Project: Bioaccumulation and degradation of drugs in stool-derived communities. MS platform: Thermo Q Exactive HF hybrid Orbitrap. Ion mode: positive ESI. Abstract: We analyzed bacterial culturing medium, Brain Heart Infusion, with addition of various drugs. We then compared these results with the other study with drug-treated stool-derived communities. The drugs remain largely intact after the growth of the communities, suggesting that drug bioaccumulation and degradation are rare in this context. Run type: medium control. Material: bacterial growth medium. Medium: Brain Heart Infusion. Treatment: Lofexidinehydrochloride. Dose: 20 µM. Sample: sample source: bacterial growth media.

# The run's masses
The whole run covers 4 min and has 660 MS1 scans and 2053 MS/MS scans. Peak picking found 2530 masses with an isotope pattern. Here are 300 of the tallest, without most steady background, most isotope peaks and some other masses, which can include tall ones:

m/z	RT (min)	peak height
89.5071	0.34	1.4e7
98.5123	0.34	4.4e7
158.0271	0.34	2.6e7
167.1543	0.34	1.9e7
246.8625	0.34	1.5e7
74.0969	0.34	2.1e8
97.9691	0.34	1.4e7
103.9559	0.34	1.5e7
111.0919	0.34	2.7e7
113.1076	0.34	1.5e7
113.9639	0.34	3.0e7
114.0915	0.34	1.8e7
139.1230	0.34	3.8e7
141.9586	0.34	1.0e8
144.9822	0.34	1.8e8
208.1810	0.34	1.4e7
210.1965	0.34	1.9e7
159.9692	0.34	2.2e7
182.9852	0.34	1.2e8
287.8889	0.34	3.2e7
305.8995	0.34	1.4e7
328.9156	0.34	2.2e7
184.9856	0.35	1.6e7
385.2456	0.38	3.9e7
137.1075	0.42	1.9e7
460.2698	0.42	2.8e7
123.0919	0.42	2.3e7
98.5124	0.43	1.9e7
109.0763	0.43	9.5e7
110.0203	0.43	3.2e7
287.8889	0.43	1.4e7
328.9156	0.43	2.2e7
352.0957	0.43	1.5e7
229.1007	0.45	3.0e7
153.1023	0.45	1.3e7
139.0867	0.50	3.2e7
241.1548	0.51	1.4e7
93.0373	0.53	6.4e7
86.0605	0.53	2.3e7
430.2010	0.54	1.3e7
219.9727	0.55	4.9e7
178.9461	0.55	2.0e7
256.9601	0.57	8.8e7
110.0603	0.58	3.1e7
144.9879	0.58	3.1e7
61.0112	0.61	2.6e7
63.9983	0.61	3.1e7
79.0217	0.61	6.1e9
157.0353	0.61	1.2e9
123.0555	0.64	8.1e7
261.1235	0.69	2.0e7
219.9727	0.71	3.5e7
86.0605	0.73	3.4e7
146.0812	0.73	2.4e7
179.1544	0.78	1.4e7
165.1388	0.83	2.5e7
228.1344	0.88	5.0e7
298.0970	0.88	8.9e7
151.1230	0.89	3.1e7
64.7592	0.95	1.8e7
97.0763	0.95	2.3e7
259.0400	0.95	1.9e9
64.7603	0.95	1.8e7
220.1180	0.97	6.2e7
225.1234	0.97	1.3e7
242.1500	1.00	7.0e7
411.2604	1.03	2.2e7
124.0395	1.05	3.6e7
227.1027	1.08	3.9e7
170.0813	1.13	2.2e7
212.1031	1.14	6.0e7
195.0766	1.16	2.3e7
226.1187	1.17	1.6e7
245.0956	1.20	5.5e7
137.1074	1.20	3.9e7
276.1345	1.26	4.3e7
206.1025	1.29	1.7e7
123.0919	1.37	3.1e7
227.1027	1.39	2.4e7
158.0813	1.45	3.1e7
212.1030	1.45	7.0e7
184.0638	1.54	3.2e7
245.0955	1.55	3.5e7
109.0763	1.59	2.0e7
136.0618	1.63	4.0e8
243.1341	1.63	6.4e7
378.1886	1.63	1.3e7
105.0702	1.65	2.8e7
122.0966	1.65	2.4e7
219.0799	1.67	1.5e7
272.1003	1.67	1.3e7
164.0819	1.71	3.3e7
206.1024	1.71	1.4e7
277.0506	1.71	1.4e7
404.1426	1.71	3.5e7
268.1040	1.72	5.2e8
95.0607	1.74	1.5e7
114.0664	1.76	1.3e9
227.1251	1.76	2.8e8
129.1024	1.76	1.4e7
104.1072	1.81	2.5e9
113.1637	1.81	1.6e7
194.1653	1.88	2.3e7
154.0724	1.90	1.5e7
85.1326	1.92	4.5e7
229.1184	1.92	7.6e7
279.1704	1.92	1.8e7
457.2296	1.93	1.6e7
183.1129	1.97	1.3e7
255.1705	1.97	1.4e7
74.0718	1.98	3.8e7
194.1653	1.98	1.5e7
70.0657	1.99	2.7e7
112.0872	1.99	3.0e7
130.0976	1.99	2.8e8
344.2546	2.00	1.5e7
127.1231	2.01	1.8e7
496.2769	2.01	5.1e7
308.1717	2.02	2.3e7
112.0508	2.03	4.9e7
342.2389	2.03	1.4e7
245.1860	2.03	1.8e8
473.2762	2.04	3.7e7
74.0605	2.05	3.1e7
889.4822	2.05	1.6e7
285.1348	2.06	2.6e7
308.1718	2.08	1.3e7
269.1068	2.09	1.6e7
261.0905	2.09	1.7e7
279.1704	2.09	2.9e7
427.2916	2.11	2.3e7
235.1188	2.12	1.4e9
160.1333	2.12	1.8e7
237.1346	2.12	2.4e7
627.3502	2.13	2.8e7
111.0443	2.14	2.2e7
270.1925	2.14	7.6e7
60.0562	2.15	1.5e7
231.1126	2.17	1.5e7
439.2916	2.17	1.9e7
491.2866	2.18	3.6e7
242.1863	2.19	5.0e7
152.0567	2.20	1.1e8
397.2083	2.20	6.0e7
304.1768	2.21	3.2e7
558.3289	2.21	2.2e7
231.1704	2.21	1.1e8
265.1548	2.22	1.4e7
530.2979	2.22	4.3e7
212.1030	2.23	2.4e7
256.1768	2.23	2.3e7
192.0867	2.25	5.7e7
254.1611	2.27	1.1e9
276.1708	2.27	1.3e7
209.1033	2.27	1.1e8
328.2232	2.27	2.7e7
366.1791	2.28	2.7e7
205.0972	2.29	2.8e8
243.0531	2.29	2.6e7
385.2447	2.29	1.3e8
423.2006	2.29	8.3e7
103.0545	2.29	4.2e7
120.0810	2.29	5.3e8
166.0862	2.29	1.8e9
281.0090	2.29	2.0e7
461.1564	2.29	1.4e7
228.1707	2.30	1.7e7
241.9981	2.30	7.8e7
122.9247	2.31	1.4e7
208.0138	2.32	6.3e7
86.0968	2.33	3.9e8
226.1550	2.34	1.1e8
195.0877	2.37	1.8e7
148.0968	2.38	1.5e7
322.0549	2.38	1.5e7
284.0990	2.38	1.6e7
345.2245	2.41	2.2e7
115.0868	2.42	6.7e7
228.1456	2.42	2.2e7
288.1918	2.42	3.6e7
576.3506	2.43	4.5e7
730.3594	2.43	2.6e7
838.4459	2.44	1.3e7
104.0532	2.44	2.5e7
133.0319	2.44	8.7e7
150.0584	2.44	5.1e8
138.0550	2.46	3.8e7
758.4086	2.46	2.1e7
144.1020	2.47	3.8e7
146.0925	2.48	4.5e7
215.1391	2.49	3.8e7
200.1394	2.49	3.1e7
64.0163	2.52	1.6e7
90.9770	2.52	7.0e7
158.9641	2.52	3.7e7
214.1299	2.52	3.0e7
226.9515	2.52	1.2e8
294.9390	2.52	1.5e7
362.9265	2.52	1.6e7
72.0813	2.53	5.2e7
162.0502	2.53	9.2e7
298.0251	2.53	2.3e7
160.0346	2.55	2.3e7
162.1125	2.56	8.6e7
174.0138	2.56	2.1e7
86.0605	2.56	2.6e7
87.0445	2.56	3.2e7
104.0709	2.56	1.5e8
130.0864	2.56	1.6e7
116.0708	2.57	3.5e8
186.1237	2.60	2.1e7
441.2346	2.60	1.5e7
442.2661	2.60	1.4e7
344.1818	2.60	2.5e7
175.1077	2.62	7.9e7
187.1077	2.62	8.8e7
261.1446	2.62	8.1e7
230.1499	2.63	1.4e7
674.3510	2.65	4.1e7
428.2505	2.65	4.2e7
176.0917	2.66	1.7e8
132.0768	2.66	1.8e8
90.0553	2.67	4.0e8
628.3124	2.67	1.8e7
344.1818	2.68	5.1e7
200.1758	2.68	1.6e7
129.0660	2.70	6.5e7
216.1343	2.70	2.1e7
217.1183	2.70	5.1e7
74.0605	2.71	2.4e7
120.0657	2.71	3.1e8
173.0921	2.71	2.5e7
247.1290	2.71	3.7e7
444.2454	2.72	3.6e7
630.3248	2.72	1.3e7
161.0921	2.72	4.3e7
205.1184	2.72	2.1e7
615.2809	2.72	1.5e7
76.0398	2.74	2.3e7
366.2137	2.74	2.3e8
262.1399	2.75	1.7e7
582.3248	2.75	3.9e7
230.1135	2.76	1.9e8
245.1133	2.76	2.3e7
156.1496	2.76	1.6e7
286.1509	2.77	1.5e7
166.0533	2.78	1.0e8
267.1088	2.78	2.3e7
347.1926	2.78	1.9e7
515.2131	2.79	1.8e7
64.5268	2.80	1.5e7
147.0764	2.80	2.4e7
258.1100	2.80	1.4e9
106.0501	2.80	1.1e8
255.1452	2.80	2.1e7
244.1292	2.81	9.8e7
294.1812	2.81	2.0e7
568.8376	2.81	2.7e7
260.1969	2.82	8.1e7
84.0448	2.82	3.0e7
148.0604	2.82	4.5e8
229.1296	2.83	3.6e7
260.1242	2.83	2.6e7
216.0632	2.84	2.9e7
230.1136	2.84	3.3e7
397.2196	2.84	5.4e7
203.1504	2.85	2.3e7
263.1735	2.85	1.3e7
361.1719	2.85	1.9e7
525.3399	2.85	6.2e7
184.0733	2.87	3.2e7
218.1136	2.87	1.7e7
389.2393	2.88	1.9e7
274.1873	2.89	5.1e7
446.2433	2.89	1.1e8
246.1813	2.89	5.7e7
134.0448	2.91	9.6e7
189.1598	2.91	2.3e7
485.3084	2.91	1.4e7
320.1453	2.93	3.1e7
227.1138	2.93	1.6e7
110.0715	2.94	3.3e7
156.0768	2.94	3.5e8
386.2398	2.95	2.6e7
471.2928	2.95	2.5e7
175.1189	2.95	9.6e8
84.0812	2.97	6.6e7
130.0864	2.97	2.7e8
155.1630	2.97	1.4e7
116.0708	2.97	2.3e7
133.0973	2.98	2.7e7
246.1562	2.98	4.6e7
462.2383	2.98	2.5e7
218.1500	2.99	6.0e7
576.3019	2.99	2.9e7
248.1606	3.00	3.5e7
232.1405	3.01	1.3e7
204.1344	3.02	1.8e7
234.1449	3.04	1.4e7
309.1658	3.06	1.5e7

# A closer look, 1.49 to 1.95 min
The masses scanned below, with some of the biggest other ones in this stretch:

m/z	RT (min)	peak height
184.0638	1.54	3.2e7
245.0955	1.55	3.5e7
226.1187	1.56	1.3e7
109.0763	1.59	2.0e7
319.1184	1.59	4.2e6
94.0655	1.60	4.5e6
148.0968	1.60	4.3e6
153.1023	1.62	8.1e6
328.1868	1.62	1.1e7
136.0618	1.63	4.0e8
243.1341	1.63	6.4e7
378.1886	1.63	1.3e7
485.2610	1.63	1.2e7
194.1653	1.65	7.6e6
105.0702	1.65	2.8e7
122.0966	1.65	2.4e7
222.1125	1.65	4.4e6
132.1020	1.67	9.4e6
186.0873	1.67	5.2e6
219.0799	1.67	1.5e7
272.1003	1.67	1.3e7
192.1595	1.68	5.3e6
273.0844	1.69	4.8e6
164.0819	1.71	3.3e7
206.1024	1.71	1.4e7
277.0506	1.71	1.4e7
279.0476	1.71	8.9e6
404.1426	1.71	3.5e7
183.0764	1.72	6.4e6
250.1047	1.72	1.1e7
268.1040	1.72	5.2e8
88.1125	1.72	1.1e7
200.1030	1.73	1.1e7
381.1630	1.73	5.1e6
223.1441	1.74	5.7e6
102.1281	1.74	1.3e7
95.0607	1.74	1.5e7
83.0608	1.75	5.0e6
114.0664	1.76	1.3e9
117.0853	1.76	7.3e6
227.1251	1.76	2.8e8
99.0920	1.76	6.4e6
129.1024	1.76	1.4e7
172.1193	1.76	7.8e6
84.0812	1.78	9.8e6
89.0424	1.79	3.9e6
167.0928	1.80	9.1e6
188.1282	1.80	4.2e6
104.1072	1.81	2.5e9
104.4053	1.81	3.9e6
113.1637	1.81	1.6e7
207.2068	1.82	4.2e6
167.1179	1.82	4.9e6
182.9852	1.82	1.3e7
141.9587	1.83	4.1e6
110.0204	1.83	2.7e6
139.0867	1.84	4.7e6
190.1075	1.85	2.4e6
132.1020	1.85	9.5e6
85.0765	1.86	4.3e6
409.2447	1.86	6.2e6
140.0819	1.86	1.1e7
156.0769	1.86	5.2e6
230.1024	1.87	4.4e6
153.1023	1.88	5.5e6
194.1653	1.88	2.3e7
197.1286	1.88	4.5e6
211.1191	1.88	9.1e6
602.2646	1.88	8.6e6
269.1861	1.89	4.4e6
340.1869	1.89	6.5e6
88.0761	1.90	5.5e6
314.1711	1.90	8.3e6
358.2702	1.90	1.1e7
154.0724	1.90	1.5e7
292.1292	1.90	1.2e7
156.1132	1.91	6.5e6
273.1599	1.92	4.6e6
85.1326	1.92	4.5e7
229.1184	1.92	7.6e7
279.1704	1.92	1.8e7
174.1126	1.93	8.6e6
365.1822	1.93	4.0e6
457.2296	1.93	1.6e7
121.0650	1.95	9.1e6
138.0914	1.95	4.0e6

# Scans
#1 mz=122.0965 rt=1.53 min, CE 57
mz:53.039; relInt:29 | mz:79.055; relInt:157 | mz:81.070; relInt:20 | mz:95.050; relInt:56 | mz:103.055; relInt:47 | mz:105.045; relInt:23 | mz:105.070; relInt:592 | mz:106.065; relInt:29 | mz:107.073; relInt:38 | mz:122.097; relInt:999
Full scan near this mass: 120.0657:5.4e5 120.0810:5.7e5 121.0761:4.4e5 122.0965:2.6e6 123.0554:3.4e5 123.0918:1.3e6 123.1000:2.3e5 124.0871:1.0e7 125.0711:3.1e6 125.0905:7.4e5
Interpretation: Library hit: Phenethylamine; C8H11N; [M+H]+; NCCc1ccccc1. The spectrum does not separate it from 3,4-Dimethylaniline (Cc1ccc(N)cc1C).
Peaks: 79.055 C6H7+ (C2H5N lost); 105.070 C8H9+ (NH3 lost); 122.097 C8H12N+ precursor

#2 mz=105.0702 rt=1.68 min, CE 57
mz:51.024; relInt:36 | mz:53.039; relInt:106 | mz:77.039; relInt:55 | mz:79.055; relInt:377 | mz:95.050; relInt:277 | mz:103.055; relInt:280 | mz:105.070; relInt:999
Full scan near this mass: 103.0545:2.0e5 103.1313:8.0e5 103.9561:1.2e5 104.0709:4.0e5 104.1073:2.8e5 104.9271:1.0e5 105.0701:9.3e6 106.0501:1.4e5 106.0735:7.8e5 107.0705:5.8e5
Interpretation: Appears at about the same time as scan 1, and together they fit one molecule, C8H11N, as [M+H]+ there and [M+H-NH3]+ here. The ion is then C8H9+.

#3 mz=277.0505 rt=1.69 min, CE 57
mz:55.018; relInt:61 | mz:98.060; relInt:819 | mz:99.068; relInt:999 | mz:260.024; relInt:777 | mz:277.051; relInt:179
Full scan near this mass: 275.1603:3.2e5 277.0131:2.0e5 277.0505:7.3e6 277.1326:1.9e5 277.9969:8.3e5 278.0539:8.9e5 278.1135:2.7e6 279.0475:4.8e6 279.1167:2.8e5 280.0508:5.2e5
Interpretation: Likely formula C11H14Cl2N2O2 ([M+H]+, ion C11H15Cl2N2O2+). (p = 0.99).
Possible structures for C11H14Cl2N2O2 [M+H]+ (probability): 0.14 N-(2-aminoethyl)-2-(2,4-dichlorophenoxy)propanamide, CC(Oc1ccc(Cl)cc1Cl)C(=O)NCCN; 0.11 N-(2-aminoethyl)-2-(2,6-dichlorophenoxy)propanamide, CC(Oc1c(Cl)cccc1Cl)C(=O)NCCN; 0.75 other
Peaks: 55.018 C3H3O+; 98.060 C5H8NO+; 260.024 C11H12Cl2NO2+ (NH3 lost); 277.051 C11H15Cl2N2O2+ precursor

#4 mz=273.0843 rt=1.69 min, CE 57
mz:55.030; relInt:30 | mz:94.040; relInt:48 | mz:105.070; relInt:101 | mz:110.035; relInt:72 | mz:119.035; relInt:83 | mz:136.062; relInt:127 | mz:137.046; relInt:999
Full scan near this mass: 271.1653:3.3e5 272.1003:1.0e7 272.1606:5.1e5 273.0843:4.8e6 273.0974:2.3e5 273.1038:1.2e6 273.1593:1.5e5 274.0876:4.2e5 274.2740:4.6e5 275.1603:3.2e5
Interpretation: Ion formula C10H9N8O2+; adduct and structure open. (p = 0.98). Likely class: Imidazopyrimidines.
Peaks: 94.040 C4H4N3+; 110.035 C4H4N3O+; 119.035 C5H3N4+; 136.062 C5H6N5+; 137.046 C5H5N4O+

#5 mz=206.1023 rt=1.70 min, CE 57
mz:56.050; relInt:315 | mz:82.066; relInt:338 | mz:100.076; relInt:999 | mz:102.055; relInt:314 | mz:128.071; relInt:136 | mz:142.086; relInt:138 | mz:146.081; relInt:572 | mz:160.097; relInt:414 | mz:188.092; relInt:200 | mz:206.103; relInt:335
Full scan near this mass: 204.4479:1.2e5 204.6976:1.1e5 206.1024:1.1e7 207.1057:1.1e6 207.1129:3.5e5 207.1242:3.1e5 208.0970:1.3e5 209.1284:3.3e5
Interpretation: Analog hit: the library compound | CC(=O)OC(C)C(NC(C)C(O)O)C(=O)O | [M+H]+ | delta -30.0106 | -CH2O. Formula C8H15NO5, [M+H]+. The link is tentative.
Peaks: 56.050 C3H6N+; 82.066 C5H8N+; 100.076 C5H10NO+; 102.055 C4H8NO2+; 128.071 C6H10NO2+ (C2H6O3 lost); 142.086 C7H12NO2+ (CH2O2 + H2O lost); 146.081 C6H12NO3+ (C2H4O2 lost); 160.097 C7H14NO3+ (CH2O2 lost); 188.092 C8H14NO4+ (H2O lost); 206.103 C8H16NO5+ precursor

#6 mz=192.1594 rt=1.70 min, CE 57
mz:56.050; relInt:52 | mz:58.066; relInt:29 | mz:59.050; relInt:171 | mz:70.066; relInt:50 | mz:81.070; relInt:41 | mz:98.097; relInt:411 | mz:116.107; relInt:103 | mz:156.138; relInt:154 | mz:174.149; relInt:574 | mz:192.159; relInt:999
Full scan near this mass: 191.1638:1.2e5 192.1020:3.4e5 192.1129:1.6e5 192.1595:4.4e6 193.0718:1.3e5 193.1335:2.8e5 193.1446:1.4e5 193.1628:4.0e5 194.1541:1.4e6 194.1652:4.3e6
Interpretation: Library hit: Triisopropanolamine; C9H21NO3; [M+H]+; CC(O)CN(CC(C)O)CC(C)O. Regioisomers cannot be ruled out by MS2.
Peaks: 56.050 C3H6N+; 58.066 C3H8N+; 59.050 C3H7O+; 70.066 C4H8N+; 81.070 C6H9+; 98.097 C6H12N+; 116.107 C6H14NO+ (C3H8O2 lost); 156.138 C9H18NO+ (2 H2O lost); 174.149 C9H20NO2+ (H2O lost); 192.159 C9H22NO3+ precursor

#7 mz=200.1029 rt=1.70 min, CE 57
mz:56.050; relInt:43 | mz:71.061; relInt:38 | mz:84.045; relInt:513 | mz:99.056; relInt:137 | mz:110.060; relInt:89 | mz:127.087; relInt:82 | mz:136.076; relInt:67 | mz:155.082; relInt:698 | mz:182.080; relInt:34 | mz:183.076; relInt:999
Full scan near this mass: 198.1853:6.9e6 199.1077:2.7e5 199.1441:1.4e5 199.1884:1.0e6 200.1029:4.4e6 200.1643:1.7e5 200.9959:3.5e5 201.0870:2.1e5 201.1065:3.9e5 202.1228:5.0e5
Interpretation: Ion formula C8H14N3O3+; adduct and structure open. (p = 0.99). Likely class: Carboxylic acids and derivatives.
Possible structures for C8H13N3O3 [M+H]+ (probability): 0.27 3-[(2S,5S)-5-methyl-3,6-dioxopiperazin-2-yl]propanamide, CC1NC(=O)C(CCC(N)=O)NC1=O; 0.73 other
Peaks: 56.050 C3H6N+; 84.045 C4H6NO+; 99.056 C4H7N2O+; 110.060 C6H8NO+ (C2H6N2O2 lost); 127.087 C6H11N2O+ (C2H3NO2 lost); 155.082 C7H11N2O2+ (CH3NO lost); 183.076 C8H11N2O3+ (NH3 lost)

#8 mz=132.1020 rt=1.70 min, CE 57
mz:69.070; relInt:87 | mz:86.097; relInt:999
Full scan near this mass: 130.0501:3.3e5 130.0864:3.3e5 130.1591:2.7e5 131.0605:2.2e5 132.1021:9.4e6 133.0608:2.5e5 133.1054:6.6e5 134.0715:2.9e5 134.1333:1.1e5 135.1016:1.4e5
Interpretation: Likely formula C6H13NO2 ([M+H]+, ion C6H14NO2+). (p = 0.84).
Peaks: 69.070 C5H9+ (CH5NO2 lost); 86.097 C5H12N+ (CH2O2 lost)

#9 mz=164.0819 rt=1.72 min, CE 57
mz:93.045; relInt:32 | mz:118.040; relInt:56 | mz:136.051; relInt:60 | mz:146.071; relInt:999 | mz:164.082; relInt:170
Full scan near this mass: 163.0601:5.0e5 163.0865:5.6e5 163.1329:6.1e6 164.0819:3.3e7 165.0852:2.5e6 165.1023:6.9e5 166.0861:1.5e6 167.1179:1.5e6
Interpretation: Likely formula C8H9N3O ([M+H]+, ion C8H10N3O+). (p = 0.99).
Peaks: 118.040 C6H4N3+ (C2H6O lost); 136.051 C6H6N3O+ (C2H4 lost); 146.071 C8H8N3+ (H2O lost); 164.082 C8H10N3O+ precursor

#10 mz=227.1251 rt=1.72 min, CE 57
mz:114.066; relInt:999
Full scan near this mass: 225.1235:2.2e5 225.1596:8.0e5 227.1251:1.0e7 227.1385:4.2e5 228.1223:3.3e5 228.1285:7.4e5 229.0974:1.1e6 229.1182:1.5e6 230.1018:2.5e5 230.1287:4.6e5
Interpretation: Ion formula C8H15N6O2+; adduct and structure open. (p = 0.99).
Peaks: 114.066 C4H8N3O+

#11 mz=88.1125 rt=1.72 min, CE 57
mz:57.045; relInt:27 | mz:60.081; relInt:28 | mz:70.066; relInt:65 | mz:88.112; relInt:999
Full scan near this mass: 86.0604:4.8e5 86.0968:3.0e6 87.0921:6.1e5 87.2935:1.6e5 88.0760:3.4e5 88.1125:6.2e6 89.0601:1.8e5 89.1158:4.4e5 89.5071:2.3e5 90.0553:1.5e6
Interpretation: Ion formula C5H14N+; adduct and structure open. A better scan would help confirm this.

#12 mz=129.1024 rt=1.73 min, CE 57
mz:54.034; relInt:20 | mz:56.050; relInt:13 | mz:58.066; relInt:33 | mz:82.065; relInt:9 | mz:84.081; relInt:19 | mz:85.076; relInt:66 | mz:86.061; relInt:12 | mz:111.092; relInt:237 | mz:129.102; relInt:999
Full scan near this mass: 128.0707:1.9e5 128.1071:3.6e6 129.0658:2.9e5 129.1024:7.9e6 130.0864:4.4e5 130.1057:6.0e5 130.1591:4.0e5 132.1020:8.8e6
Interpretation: Likely formula C6H12N2O ([M+H]+, ion C6H13N2O+). (p = 0.86).
Possible structures for C6H12N2O [M+H]+ (probability): 0.11 1-(1,4,5,6-tetrahydropyrimidin-2-yl)ethanol, CC(O)C1=NCCCN1; 0.89 other
Peaks: 54.034 C3H4N+ (C3H9NO lost); 56.050 C3H6N+ (C3H7NO lost); 58.066 C3H8N+ (C3H5NO lost); 84.081 C5H10N+ (CH3NO lost); 85.076 C4H9N2+ (C2H4O lost); 86.061 C4H8NO+ (C2H5N lost); 111.092 C6H11N2+ (H2O lost); 129.102 C6H13N2O+ precursor

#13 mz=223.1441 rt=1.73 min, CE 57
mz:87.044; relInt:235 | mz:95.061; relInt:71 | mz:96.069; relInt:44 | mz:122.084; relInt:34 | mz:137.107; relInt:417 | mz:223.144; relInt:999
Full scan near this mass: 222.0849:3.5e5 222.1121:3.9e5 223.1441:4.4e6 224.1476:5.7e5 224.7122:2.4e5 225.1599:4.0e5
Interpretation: Ion formula C12H19N2O2+; adduct and structure open. (p = 1.00).
Peaks: 87.044 C4H7O2+; 95.061 C5H7N2+; 137.107 C8H13N2+ (C4H6O2 lost); 223.144 C12H19N2O2+ precursor

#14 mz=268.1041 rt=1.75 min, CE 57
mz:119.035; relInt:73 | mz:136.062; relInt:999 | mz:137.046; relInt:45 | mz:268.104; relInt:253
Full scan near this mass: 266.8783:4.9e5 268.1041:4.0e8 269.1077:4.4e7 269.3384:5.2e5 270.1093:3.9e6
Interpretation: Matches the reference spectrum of Adenosine. Formula C10H13N5O4, ion [M+H]+, structure C1(CO)OC(n2cnc3c(N)ncnc32)C(O)C1O.
Peaks: 119.035 C5H3N4+; 136.062 C5H6N5+ protonated adenine; 137.046 C5H5N4O+; 268.104 C10H14N5O4+ precursor

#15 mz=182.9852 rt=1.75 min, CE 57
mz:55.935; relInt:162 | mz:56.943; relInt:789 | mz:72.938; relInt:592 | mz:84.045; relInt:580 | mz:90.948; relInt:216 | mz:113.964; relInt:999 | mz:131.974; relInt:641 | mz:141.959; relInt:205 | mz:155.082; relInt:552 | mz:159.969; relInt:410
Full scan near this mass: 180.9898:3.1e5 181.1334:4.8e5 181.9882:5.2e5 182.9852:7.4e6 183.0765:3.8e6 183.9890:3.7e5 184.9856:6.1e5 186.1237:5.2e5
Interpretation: Likely inorganic or metal-containing ion. (p = 0.80)

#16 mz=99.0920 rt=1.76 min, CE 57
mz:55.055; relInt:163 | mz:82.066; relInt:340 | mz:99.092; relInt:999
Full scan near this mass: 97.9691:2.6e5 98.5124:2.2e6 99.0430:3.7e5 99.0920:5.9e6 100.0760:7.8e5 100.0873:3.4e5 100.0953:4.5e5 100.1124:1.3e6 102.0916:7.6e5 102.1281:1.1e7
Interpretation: Ion formula C5H11N2+; adduct and structure open. (p = 1.00). Likely class: Organonitrogen compounds.
Possible structures for C5H10N2 [M+H]+ (probability): 0.44 5-aminopentanenitrile, N#CCCCCN; 0.56 other
Peaks: 55.055 C4H7+ (CH4N2 lost); 82.066 C5H8N+ (NH3 lost); 99.092 C5H11N2+ precursor

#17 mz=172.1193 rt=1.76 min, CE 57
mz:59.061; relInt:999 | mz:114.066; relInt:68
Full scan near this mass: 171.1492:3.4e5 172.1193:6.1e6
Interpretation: Ion formula C6H14N5O+; adduct and structure open. (p = 0.98).
Peaks: 59.061 C2H7N2+; 114.066 C4H8N3O+ (C2H6N2 lost)

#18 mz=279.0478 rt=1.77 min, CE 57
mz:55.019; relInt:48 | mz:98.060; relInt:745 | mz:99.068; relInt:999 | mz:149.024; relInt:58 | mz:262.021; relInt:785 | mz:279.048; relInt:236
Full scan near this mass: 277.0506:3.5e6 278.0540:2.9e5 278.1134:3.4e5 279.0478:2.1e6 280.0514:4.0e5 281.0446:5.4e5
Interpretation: Likely formula C11H14Cl2N2O2 ([M+H]+, ion C11H15Cl2N2O2+). (p = 0.92) Likely class: Benzene and substituted derivatives. The selected precursor is its M+2 isotope peak.

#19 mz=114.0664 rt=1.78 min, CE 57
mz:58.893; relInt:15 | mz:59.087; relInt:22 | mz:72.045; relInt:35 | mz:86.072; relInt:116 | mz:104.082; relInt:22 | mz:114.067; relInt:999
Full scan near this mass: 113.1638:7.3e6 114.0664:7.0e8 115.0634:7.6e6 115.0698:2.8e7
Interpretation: Ion formula C4H8N3O+; adduct and structure open. Possibly formed in the source. (p = 1.00).
Peaks: 72.045 C3H6NO+ (CH2N2 lost); 86.072 C3H8N3+ (CO lost); 114.067 C4H8N3O+ precursor

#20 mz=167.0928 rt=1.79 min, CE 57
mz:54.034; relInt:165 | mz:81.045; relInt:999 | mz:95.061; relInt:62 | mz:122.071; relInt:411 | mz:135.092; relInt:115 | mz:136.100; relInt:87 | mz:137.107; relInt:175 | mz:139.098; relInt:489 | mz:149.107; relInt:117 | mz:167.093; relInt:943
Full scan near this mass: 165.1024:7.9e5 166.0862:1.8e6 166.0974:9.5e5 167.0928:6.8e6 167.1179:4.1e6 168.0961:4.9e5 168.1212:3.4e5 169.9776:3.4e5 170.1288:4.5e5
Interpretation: Ion formula C7H11N4O+; adduct and structure open. (p = 1.00).
Peaks: 54.034 C3H4N+; 81.045 C4H5N2+ (C3H6N2O lost); 95.061 C5H7N2+ (C2H4N2O lost); 122.071 C6H8N3+ (CH3NO lost); 139.098 C6H11N4+ (CO lost); 167.093 C7H11N4O+ precursor

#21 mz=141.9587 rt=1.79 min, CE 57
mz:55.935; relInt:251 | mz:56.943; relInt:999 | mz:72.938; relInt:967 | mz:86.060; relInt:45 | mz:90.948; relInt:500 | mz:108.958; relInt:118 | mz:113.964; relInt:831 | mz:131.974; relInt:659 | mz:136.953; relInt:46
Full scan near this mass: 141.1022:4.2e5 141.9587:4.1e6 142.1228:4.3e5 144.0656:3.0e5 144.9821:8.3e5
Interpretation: Likely inorganic or metal-containing ion. (p = 0.80)

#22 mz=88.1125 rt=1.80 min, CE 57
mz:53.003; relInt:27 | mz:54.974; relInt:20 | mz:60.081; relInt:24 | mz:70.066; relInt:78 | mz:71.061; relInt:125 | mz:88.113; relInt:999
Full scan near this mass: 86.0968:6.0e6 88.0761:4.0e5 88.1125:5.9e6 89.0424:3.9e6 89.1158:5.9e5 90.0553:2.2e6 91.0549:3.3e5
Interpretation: Ion formula C5H14N+; adduct and structure open. A better scan would help confirm this.

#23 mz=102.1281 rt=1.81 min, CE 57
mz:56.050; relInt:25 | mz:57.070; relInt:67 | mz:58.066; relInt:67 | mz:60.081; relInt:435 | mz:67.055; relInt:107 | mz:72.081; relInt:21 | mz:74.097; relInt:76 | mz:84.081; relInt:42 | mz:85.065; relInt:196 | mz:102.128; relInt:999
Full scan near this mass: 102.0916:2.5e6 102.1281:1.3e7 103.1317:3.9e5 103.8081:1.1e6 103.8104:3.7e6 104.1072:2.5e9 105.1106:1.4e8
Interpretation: Ion formula C6H16N+; adduct and structure open. (p = 0.99).
Peaks: 57.070 C4H9+ (C2H7N lost); 58.066 C3H8N+ (C3H8 lost); 60.081 C3H10N+ (C3H6 lost); 72.081 C4H10N+ (C2H6 lost); 74.097 C4H12N+ (C2H4 lost); 102.128 C6H16N+ precursor

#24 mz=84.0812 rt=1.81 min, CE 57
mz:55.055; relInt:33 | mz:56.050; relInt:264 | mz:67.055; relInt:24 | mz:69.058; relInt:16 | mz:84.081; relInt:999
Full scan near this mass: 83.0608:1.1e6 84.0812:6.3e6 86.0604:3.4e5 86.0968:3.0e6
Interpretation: Ion formula C5H10N+; adduct and structure open. (p = 1.00).
Possible structures (probability): 0.14 Prolinol, OCC1CCCN1 as [M+H-H2O]+; 0.10 piperidin-3-ol, OC1CCCNC1 as [M+H-H2O]+; 0.05 Tetrahydropyridine, C1=CNCCC1 as [M+H]+; 0.71 other
Peaks: 55.055 C4H7+ (CH3N lost); 56.050 C3H6N+ (C2H4 lost); 67.055 C5H7+ (NH3 lost); 84.081 C5H10N+ precursor

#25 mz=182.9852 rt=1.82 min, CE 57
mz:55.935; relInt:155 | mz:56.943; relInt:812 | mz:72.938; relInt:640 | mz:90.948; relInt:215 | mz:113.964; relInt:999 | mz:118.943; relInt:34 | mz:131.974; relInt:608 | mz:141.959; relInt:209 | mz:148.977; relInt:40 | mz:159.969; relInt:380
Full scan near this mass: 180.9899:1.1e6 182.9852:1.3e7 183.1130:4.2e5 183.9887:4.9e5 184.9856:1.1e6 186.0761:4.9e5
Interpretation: Likely inorganic or metal-containing ion. (p = 0.80)

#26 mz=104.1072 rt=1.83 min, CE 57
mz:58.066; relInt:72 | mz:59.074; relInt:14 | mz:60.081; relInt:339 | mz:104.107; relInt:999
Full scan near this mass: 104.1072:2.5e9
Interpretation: C5H14NO, seen as [M]+; assigned to Choline, C[N+](C)(C)CCO. (p = 0.93).
Possible structures for C5H14NO [M]+ (probability): 0.93 Choline, C[N+](C)(C)CCO; 0.07 other
Peaks: 58.066 C3H8N+ dimethyliminium; 60.081 C3H10N+ protonated trimethylamine; 104.107 C5H14NO+ precursor

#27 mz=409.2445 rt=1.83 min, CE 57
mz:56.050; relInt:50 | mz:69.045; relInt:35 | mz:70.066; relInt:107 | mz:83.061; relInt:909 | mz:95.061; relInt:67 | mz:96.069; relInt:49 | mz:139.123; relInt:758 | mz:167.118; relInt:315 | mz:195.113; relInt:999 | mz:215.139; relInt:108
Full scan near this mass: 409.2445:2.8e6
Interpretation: Likely formula C20H32N4O5 ([M+H]+, ion C20H33N4O5+). (p = 0.94).
Peaks: 56.050 C3H6N+; 70.066 C4H8N+; 83.061 C4H7N2+; 95.061 C5H7N2+; 139.123 C8H15N2+; 167.118 C9H15N2O+; 195.113 C10H15N2O2+; 215.139 C10H19N2O3+

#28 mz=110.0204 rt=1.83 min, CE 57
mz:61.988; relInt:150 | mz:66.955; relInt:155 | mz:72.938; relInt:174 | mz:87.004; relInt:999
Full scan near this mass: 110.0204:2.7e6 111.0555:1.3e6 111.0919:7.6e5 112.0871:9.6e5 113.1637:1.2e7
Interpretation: Likely inorganic or metal-containing ion. A better scan would help confirm this. (p = 0.90)

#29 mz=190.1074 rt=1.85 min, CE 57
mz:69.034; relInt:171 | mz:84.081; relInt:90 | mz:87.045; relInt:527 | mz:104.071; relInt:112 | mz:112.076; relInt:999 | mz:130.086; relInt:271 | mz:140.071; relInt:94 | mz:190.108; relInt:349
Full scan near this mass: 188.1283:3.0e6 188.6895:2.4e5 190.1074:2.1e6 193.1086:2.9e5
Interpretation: Ion formula C8H16NO4+; adduct and structure open. (p = 1.00). Likely class: Carboxylic acids and derivatives.
Peaks: 69.034 C4H5O+; 84.081 C5H10N+; 87.045 C4H7O2+; 104.071 C4H10NO2+ (C4H6O2 lost); 112.076 C6H10NO+ (C2H6O3 lost); 130.086 C6H12NO2+ (C2H4O2 lost); 140.071 C7H10NO2+; 190.108 C8H16NO4+ precursor

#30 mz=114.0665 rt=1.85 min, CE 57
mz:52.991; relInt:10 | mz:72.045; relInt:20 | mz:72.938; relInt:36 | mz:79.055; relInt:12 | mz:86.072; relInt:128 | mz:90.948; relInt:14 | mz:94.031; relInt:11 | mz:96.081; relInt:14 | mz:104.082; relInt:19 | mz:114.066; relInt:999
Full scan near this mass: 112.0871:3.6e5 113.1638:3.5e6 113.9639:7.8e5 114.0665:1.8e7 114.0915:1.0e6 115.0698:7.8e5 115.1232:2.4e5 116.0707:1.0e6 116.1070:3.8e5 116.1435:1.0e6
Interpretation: [M+H]+ of C4H7N3O, probably Creatinine, CN1CC(=O)NC1=N. (p = 0.71).
Possible structures (probability): 0.71 Creatinine, CN1CC(=O)NC1=N as [M+H]+; 0.07 Creatine, CN(CC(=O)O)C(=N)N as [M+H-H2O]+; 0.22 other
Peaks: 72.045 C3H6NO+ (CH2N2 lost); 86.072 C3H8N3+ (CO lost); 114.066 C4H8N3O+ precursor

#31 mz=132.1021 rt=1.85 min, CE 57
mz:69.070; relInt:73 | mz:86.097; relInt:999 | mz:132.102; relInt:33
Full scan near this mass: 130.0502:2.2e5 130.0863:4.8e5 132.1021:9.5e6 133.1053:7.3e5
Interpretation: Likely formula C6H13NO2 ([M+H]+, ion C6H14NO2+). (p = 0.77).
Possible structures for C6H13NO2 [M+H]+ (probability): 0.34 Leucine, CC(C)CC(N)C(=O)O; 0.09 Isoleucine, CCC(C)C(N)C(=O)O; 0.04 Norleucine, CCCCC(N)C(=O)O; 0.53 other
Peaks: 69.070 C5H9+ (CH5NO2 lost); 86.097 C5H12N+ (CH2O2 lost); 132.102 C6H14NO2+ precursor

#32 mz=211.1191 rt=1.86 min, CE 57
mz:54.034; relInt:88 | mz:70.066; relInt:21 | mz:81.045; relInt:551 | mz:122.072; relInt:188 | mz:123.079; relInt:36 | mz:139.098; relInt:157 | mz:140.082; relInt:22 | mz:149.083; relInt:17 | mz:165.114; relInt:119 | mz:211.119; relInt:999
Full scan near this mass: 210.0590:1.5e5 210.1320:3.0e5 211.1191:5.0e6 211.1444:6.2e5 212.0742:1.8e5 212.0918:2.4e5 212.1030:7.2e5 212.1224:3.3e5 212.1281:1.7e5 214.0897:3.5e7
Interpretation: Likely formula C9H14N4O2 ([M+H]+, ion C9H15N4O2+). (p = 0.98).
Possible structures for C9H14N4O2 [M+H]+ (probability): 0.19 Cc1ncc(CNC(=O)C(C)O)c(N)n1 (in silico); 0.81 other
Peaks: 54.034 C3H4N+; 81.045 C4H5N2+; 122.072 C6H8N3+ (C3H7NO2 lost); 139.098 C6H11N4+ (C3H4O2 lost); 165.114 C8H13N4+ (CH2O2 lost); 211.119 C9H15N4O2+ precursor

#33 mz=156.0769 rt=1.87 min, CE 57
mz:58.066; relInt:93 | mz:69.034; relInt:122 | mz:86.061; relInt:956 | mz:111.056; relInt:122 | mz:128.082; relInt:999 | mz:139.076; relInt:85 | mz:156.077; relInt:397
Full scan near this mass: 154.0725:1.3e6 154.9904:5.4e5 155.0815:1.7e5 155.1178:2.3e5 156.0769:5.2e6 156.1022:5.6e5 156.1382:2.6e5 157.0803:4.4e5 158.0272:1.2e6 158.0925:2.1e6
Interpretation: Ion formula C6H10N3O2+; adduct and structure open. (p = 1.00).
Peaks: 58.066 C3H8N+ (C3H2N2O2 lost); 69.034 C4H5O+ (C2H5N3O lost); 86.061 C4H8NO+ (C2H2N2O lost); 111.056 C5H7N2O+ (CH3NO lost); 128.082 C5H10N3O+ (CO lost); 156.077 C6H10N3O2+ precursor

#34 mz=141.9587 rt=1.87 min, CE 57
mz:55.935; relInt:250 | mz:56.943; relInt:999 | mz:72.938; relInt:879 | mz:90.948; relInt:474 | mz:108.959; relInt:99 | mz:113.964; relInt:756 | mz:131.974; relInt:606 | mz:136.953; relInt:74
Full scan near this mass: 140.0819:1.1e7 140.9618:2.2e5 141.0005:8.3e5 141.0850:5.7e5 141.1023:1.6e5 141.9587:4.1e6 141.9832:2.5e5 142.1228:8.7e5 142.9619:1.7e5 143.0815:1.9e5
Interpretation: Likely inorganic or metal-containing ion. (p = 0.80)

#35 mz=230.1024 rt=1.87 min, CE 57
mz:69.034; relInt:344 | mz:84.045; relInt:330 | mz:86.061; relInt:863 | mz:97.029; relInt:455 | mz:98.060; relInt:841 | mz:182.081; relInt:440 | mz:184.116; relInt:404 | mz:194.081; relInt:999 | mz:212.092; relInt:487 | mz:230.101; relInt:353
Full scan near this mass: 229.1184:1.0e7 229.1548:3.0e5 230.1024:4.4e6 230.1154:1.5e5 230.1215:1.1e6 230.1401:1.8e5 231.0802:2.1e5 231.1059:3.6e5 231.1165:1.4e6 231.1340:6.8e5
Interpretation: Ion formula C10H16NO5+; adduct and structure open. (p = 1.00).
Possible structures for C10H17NO6 [M+H-H2O]+ (probability): 0.21 1-[(2,3,4,5-tetrahydroxyoxan-2-yl)methyl]pyrrolidin-2-one, O=C1CCCN1CC1(O)OCC(O)C(O)C1O; 0.08 O=C1CCCN1CC1(O)OC(CO)C(O)C1O (in silico); 0.71 other
Peaks: 69.034 C4H5O+; 84.045 C4H6NO+; 86.061 C4H8NO+; 97.029 C5H5O2+; 98.060 C5H8NO+; 182.081 C9H12NO3+ (CH4O2 lost); 194.081 C10H12NO3+ (2 H2O lost); 212.092 C10H14NO4+ (H2O lost); 230.101 C10H16NO5+ precursor

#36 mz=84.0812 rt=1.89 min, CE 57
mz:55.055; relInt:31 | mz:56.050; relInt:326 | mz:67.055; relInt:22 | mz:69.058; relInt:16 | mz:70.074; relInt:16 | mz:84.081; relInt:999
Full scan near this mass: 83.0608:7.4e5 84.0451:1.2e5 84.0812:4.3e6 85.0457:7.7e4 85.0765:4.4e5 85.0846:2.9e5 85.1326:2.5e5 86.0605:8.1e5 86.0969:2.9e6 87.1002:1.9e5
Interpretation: Precursor loses C2H4 to 56.050. By mass alone: 56.050 C3H6N+, 55.055 C4H7+. Formula: undetermined. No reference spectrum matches.

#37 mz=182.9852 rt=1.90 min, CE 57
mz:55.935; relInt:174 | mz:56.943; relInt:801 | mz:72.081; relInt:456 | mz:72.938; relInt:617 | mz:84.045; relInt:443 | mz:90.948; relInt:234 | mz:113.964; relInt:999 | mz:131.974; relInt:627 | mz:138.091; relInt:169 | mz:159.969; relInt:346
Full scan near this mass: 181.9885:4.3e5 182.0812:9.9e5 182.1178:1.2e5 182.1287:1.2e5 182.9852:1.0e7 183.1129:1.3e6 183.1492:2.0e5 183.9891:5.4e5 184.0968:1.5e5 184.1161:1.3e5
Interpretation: Likely inorganic or metal-containing ion. (p = 0.80)

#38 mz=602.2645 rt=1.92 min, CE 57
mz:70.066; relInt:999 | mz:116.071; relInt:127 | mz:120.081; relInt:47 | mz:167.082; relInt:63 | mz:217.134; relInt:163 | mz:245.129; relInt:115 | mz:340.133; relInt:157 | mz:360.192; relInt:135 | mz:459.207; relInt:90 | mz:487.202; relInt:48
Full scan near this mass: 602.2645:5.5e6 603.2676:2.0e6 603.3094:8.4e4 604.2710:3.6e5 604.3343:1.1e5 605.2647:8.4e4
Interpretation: Likely formula C29H39N5O7S ([M+H]+, ion C29H40N5O7S+). (p = 0.98).
Possible structures for C29H39N5O7S [M+H]+ (probability): 0.21 CSCCC(NC(=O)C1CCC(=O)N1)C(=O)N1CCCC1C(=O)NC(Cc1ccccc1)C(=O)N1CCCC1C(=O)O (in silico); 0.79 other
Peaks: 70.066 C4H8N+; 116.071 C5H10NO2+; 120.081 C8H10N+; 167.082 C8H11N2O2+; 217.134 C13H17N2O+; 245.129 C14H17N2O2+; 340.133 C15H22N3O4S+; 459.207 C23H31N4O4S+; 487.202 C24H31N4O5S+

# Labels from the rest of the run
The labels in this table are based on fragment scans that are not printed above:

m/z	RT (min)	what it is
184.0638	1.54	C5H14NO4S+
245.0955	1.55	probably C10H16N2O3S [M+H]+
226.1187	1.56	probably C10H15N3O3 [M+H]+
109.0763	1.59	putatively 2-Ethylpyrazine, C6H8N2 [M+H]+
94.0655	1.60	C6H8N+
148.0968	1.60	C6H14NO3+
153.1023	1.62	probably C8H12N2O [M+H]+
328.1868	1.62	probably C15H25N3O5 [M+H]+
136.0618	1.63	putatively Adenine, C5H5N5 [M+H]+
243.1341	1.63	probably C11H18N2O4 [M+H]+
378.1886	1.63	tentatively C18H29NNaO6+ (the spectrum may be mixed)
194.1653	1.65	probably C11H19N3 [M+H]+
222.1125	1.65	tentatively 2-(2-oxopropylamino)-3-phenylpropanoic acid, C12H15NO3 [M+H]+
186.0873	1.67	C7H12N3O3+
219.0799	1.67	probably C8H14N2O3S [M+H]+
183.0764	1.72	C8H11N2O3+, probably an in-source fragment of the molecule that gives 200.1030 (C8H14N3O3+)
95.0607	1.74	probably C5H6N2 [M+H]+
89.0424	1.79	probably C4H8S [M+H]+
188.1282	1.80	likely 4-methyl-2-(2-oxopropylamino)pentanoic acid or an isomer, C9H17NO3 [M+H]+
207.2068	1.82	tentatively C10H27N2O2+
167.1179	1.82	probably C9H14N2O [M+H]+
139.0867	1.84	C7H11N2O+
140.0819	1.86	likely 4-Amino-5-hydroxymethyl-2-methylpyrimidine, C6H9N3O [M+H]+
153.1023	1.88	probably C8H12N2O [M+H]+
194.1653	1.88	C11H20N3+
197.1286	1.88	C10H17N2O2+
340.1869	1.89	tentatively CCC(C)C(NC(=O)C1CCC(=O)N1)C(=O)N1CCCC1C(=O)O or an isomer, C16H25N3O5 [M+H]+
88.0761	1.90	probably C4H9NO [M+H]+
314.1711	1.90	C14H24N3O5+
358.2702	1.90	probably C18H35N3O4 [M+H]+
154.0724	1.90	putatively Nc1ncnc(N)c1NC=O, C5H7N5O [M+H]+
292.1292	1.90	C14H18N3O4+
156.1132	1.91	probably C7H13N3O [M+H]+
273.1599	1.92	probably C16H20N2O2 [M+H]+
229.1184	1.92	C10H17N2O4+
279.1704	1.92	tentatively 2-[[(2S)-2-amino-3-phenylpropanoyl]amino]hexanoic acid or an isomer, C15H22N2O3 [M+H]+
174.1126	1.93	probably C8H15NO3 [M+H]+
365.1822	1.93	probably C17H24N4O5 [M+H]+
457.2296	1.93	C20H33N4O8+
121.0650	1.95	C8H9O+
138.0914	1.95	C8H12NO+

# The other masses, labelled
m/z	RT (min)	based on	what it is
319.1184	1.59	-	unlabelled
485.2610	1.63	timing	probably [2M+H]+ of the molecule that gives 243.1341 (C11H18N2O4)
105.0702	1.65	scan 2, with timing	probably [M+H-NH3]+ of the molecule that gives 122.0966 (putatively Phenethylamine or an isomer)
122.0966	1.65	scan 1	putatively Phenethylamine or an isomer, C8H11N [M+H]+
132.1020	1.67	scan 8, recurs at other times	probably C6H13NO2 [M+H]+ (perhaps background, or a peak's tail)
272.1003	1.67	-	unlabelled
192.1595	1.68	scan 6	putatively Triisopropanolamine, C9H21NO3 [M+H]+, usually a lab contaminant
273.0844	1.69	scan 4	C10H9N8O2+
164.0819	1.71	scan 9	probably C8H9N3O [M+H]+
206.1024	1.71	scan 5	probably C8H15NO5 [M+H]+
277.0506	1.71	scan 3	probably C11H14Cl2N2O2 [M+H]+
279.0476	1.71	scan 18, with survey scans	probably an isotope peak of 277.0506
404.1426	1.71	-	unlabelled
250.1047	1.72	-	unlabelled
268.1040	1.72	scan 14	putatively Adenosine, C10H13N5O4 [M+H]+
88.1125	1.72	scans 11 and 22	probably C5H14N+
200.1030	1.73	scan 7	C8H14N3O3+
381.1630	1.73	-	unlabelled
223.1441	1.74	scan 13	C12H19N2O2+
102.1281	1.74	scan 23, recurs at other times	C6H16N+ (perhaps background, or a peak's tail)
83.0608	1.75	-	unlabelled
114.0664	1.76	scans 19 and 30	likely Creatinine, C4H7N3O [M+H]+
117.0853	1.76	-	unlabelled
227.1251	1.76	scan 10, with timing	probably [2M+H]+ of the molecule that gives 114.0664 (likely Creatinine)
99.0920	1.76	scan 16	C5H11N2+
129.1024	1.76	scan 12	probably C6H12N2O [M+H]+
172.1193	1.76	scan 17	C6H14N5O+
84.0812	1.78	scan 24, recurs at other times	C5H10N+ (perhaps background, or a peak's tail)
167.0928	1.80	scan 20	C7H11N4O+
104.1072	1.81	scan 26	Choline, C5H14NO [M]+
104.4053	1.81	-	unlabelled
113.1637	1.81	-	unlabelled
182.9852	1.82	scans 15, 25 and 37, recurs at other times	probably an inorganic or metal-containing ion (perhaps background, or a peak's tail)
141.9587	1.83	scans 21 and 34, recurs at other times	probably an inorganic or metal-containing ion (perhaps background, or a peak's tail)
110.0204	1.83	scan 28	probably an inorganic or metal-containing ion
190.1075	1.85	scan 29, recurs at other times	C8H16NO4+ (perhaps background, or a peak's tail)
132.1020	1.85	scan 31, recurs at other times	probably C6H13NO2 [M+H]+ (perhaps background, or a peak's tail)
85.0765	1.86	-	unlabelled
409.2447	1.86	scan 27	probably C20H32N4O5 [M+H]+
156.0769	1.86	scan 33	C6H10N3O2+
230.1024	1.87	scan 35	C10H16NO5+
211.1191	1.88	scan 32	probably C9H14N4O2 [M+H]+
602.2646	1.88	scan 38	probably C29H39N5O7S [M+H]+
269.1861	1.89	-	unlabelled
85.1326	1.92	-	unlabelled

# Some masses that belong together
- At 1.63 min, 2 masses probably come from one molecule, C11H18N2O4: 243.1341 [M+H]+ and 485.2610 [2M+H]+.
- At 1.65 min, 2 masses probably come from one molecule, putatively Phenethylamine or an isomer (C8H11N): 122.0966 [M+H]+ and 105.0702 [M+H-NH3]+.
- At 1.76 min, 2 masses probably come from one molecule, likely Creatinine (C4H7N3O): 114.0664 [M+H]+ and 227.1251 [2M+H]+.